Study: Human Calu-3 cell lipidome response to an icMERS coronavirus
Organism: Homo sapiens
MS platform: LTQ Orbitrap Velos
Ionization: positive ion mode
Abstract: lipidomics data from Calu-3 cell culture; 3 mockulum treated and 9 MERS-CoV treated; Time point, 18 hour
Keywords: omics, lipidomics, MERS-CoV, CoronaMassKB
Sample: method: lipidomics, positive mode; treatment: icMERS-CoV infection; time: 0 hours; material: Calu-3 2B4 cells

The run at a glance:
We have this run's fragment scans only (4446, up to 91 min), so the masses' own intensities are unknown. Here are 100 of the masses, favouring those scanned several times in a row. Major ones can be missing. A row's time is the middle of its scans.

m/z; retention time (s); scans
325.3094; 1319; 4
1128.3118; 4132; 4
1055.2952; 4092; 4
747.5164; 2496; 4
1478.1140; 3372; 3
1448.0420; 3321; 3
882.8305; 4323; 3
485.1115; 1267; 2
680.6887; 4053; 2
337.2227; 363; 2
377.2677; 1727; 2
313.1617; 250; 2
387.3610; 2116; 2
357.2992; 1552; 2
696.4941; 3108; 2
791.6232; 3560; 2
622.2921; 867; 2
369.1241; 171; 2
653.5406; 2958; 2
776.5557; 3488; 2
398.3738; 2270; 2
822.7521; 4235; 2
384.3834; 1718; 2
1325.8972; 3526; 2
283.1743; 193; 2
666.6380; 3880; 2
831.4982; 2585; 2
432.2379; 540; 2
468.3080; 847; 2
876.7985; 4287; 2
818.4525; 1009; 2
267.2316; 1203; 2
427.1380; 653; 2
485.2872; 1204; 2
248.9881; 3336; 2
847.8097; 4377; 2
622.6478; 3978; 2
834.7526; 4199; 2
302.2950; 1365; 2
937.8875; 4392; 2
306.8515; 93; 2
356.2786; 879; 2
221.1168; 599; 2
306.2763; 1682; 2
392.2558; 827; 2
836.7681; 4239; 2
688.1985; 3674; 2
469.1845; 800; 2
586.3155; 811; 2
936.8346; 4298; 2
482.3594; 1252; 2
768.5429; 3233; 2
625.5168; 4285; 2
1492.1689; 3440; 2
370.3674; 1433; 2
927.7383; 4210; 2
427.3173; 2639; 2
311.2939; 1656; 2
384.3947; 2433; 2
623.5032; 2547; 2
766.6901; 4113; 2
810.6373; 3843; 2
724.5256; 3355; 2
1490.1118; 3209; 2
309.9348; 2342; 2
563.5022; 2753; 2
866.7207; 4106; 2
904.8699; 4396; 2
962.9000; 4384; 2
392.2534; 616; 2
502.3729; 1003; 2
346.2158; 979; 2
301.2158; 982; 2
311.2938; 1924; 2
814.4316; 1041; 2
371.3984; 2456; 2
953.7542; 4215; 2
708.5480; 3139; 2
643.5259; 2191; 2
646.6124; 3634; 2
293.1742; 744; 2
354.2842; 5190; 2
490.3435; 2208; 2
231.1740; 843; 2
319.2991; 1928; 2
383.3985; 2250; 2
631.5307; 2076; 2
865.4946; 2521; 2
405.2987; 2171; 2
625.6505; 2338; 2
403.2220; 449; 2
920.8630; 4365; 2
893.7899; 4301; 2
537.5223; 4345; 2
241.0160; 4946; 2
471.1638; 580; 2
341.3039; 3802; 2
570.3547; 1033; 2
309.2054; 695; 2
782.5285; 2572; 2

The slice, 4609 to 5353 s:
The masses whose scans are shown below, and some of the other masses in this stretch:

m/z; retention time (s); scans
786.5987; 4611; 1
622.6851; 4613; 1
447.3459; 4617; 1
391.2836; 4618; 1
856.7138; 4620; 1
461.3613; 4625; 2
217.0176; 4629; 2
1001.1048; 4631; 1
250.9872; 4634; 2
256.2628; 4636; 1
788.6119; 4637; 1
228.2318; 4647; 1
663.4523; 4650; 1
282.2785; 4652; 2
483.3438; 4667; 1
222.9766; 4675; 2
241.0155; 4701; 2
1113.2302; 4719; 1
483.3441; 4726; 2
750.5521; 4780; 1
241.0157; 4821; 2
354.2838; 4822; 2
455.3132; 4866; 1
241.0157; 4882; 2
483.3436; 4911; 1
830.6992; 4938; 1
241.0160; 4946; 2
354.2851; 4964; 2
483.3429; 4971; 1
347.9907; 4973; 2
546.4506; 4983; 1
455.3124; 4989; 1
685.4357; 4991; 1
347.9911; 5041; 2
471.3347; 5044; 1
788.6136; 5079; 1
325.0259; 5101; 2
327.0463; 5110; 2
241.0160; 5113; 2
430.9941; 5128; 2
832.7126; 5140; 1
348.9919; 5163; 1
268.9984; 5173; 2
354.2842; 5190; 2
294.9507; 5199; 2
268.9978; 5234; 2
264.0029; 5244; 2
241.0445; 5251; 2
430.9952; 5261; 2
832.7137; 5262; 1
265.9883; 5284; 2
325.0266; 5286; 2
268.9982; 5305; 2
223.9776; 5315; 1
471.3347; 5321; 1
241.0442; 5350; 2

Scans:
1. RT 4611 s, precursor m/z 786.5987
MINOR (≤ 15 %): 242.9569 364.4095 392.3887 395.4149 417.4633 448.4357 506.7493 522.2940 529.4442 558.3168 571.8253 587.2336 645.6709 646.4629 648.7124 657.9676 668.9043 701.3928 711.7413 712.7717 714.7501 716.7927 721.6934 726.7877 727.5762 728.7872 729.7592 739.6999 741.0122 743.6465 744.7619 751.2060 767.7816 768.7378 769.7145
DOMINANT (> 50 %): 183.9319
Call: Best ion formula, uncertain: C44H85NO8P+. Some main peaks are unassigned, so the spectrum may be mixed.

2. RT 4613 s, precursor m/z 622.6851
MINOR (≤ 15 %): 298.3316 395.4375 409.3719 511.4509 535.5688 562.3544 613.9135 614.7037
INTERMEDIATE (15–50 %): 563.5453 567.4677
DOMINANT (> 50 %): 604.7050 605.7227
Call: Reads as inorganic or metal-containing ion.

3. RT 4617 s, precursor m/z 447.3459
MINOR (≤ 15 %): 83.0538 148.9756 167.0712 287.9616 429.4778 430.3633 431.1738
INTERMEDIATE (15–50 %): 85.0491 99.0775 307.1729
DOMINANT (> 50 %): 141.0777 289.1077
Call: Best ion formula, uncertain: C28H47O4+. This scan alone may not settle the call. Some main peaks are unassigned, so the spectrum may be mixed.

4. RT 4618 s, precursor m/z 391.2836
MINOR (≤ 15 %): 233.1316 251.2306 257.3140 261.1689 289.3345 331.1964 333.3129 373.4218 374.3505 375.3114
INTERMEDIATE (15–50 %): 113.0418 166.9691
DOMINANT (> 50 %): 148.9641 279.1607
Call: Best ion formula, uncertain: C24H39O4+. This scan alone may not settle the call. Some main peaks are unassigned, so the spectrum may be mixed.

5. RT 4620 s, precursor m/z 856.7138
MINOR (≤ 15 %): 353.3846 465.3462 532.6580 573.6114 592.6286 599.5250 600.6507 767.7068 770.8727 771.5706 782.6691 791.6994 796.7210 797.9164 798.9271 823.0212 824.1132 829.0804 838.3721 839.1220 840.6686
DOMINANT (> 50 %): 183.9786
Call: Tentatively the lipid PC O-42:2 (C50H98NO7P, [M+H]+). This scan alone may not settle the call.

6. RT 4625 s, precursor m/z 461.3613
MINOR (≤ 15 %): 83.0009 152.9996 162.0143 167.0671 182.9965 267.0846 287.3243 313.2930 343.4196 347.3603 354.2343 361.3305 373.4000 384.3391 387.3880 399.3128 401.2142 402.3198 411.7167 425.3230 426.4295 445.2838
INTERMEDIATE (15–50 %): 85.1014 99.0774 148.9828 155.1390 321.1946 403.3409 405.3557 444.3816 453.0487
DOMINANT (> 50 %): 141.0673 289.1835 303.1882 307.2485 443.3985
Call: Best ion formula, uncertain: C29H49O4+. This scan alone may not settle the call. Some main peaks are unassigned, so the spectrum may be mixed.

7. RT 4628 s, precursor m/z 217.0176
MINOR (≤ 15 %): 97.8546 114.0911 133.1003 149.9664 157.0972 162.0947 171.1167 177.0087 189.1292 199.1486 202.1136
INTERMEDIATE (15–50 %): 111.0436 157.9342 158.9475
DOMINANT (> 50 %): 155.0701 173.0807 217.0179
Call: Small ions: 111.0436 C6H7O2+.

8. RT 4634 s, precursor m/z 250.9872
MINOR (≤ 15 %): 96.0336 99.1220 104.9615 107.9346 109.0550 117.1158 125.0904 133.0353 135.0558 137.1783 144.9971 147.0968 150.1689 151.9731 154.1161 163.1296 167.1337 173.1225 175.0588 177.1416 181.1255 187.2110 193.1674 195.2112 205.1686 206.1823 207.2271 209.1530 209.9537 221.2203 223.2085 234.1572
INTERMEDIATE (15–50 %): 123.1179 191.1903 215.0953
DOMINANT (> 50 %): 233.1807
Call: Reads as inorganic or metal-containing ion. This scan alone may not settle the call.

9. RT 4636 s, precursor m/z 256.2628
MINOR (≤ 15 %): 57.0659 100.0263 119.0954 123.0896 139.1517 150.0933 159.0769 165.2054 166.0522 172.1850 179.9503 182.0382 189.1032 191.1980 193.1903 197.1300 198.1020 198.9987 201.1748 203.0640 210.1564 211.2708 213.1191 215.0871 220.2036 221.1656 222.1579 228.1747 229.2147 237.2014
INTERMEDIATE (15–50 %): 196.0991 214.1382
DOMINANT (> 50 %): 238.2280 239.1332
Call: Best ion formula, uncertain: C16H34NO+.

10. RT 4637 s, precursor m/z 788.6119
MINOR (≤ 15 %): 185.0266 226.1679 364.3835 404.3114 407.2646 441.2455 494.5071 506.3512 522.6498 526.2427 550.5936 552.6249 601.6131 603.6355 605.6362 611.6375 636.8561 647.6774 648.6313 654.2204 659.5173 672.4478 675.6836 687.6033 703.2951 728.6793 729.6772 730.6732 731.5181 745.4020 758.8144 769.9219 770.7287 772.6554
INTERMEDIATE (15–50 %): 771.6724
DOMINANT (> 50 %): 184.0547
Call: Best ion formula, uncertain: C44H87NO8P+. This scan alone may not settle the call. Some main peaks are unassigned, so the spectrum may be mixed.

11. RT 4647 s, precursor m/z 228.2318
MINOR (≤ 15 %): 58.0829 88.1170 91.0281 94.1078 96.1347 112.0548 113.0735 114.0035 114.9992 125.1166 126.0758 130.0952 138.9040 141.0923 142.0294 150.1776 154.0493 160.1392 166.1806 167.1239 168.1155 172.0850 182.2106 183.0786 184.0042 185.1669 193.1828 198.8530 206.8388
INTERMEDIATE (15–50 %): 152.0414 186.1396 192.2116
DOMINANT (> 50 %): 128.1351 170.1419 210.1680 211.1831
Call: Composition C14H30NO+; not identified further. This scan alone may not settle the call. Some main peaks are unassigned, so the spectrum may be mixed.

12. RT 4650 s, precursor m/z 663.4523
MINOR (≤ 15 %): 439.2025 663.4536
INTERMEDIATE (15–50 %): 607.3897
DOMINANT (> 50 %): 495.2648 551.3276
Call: [M+H]+ of C42H63O4P; best candidate, uncertain: Tris(2,4-di-tert-butylphenyl)phosphate, CC(C)(C)c1ccc(OP(=O)(Oc2ccc(C(C)(C)C)cc2C(C)(C)C)Oc2ccc(C(C)(C)C)cc2C(C)(C)C)c(C(C)(C)C)c1. Likely class: Organic phosphoric acids and derivatives.
Candidates for C42H63O4P [M+H]+, with the chance of each: Tris(2,4-di-tert-butylphenyl)phosphate, CC(C)(C)c1ccc(OP(=O)(Oc2ccc(C(C)(C)C)cc2C(C)(C)C)Oc2ccc(C(C)(C)C)cc2C(C)(C)C)c(C(C)(C)C)c1: 54%; tris(3,5-ditert-butylphenyl) phosphate, CC(C)(C)c1cc(OP(=O)(Oc2cc(C(C)(C)C)cc(C(C)(C)C)c2)Oc2cc(C(C)(C)C)cc(C(C)(C)C)c2)cc(C(C)(C)C)c1: 4%; other: 42%
Peaks: 439.2025 C26H32O4P+; 495.2648 C30H40O4P+; 551.3276 C34H48O4P+; 607.3897 C38H56O4P+ loss of C4H8; 663.4536 precursor

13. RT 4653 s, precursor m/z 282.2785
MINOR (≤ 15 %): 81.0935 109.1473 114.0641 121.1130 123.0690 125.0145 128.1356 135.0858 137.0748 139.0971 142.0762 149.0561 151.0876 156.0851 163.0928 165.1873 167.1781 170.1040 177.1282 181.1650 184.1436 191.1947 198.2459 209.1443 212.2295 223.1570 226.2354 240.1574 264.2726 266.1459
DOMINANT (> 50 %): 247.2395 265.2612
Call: Best ion formula, uncertain: C18H36NO+. Some main peaks are unassigned, so the spectrum may be mixed.

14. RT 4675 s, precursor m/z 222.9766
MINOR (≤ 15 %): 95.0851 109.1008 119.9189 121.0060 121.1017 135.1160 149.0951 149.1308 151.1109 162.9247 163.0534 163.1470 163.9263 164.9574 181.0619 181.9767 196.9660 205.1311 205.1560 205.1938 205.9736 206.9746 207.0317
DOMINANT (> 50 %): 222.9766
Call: Reads as inorganic or metal-containing ion.

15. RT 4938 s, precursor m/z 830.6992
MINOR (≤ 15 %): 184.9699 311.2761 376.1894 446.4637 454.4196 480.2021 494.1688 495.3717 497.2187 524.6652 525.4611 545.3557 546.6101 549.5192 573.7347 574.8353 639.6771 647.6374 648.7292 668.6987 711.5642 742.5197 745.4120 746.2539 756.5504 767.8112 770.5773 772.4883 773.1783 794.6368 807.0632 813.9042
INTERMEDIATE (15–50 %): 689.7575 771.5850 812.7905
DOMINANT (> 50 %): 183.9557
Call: Best ion formula, uncertain: C48H97NO7P+. This scan alone may not settle the call.

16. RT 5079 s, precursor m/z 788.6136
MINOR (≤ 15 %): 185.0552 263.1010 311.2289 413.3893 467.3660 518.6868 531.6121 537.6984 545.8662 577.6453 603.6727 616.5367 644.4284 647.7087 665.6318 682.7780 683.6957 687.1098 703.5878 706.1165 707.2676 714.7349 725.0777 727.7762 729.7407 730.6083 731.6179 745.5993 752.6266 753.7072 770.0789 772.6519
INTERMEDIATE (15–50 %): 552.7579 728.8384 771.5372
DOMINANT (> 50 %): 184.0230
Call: Tentatively the lipid PC 36:1 (C44H86NO8P, [M+H]+).

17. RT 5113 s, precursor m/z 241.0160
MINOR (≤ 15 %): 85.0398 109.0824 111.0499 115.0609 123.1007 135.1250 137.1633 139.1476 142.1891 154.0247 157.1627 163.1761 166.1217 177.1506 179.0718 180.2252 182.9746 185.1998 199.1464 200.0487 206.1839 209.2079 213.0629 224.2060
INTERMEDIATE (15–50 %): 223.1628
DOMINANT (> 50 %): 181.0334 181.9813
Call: Reads as inorganic or metal-containing ion. This scan alone may not settle the call.

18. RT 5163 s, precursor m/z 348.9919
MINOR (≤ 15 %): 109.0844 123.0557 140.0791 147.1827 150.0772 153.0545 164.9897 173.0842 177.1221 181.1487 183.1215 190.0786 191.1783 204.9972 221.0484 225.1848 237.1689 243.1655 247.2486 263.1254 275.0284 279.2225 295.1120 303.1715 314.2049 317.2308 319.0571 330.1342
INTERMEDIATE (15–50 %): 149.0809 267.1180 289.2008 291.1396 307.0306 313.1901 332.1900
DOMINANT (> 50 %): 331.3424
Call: Small ions: 123.0557 C6H7N2O+.

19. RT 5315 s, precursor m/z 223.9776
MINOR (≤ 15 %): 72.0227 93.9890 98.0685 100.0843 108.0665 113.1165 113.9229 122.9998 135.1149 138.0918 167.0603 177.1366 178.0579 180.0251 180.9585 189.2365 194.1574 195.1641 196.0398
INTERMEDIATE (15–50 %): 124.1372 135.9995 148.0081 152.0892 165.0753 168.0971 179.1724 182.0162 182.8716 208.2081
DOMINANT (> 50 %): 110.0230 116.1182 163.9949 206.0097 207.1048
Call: No confident match or formula.

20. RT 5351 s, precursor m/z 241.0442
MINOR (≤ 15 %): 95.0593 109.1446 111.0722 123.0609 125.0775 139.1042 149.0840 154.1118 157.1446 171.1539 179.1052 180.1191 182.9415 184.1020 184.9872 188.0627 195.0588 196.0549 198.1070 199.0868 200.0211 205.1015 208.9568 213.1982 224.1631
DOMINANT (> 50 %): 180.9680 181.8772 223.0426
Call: Reads as inorganic or metal-containing ion. This scan alone may not settle the call.

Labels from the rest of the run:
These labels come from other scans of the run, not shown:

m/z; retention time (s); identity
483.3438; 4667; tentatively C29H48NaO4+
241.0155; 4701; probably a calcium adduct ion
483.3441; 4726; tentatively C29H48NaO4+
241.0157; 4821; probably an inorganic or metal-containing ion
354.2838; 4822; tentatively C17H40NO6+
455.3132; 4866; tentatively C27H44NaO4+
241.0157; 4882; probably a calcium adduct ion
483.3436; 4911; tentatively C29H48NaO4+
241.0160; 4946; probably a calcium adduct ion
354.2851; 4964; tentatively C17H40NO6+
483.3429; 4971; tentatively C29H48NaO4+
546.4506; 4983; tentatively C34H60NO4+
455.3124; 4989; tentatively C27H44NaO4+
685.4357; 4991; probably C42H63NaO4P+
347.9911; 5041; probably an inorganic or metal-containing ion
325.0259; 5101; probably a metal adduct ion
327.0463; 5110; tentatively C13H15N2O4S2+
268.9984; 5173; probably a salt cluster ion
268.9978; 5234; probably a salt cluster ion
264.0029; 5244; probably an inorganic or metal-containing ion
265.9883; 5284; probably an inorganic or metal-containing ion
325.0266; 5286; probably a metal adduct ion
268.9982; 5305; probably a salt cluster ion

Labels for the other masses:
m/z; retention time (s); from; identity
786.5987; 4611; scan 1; tentatively C44H85NO8P+ (the spectrum may be mixed)
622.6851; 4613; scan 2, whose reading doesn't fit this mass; no label
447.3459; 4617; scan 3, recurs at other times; tentatively C28H47O4+ (the spectrum may be mixed) (perhaps background, or a peak's tail)
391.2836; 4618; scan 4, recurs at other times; tentatively C24H39O4+ (the spectrum may be mixed) (perhaps background, or a peak's tail)
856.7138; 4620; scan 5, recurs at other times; tentatively PC O-42:2, C50H98NO7P [M+H]+ (perhaps background, or a peak's tail)
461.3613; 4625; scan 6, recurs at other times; tentatively C29H49O4+ (the spectrum may be mixed) (perhaps background, or a peak's tail)
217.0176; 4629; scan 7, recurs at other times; no label (perhaps background, or a peak's tail)
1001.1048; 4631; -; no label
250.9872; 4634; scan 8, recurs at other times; probably an inorganic or metal-containing ion (perhaps background, or a peak's tail)
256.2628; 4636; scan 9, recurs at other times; tentatively C16H34NO+ (perhaps background, or a peak's tail)
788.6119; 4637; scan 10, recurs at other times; tentatively C44H87NO8P+ (the spectrum may be mixed) (perhaps background, or a peak's tail)
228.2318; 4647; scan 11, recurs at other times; probably C14H30NO+ (the spectrum may be mixed) (perhaps background, or a peak's tail)
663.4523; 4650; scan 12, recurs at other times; tentatively Tris(2,4-di-tert-butylphenyl)phosphate, C42H63O4P [M+H]+, usually a lab contaminant (perhaps background, or a peak's tail)
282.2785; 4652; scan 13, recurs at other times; tentatively C18H36NO+ (the spectrum may be mixed) (perhaps background, or a peak's tail)
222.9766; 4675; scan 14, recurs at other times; probably an inorganic or metal-containing ion (perhaps background, or a peak's tail)
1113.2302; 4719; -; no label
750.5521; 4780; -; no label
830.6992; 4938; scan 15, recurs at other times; tentatively C48H97NO7P+ (perhaps background, or a peak's tail)
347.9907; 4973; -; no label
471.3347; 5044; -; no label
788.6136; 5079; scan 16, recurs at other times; tentatively PC 36:1, C44H86NO8P [M+H]+ (perhaps background, or a peak's tail)
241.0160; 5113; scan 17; probably an inorganic or metal-containing ion
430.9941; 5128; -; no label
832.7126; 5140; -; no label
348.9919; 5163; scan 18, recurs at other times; no label (perhaps background, or a peak's tail)
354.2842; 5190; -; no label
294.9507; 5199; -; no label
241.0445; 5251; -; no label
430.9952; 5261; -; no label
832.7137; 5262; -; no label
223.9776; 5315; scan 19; no label
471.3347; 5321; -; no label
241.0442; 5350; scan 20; probably an inorganic or metal-containing ion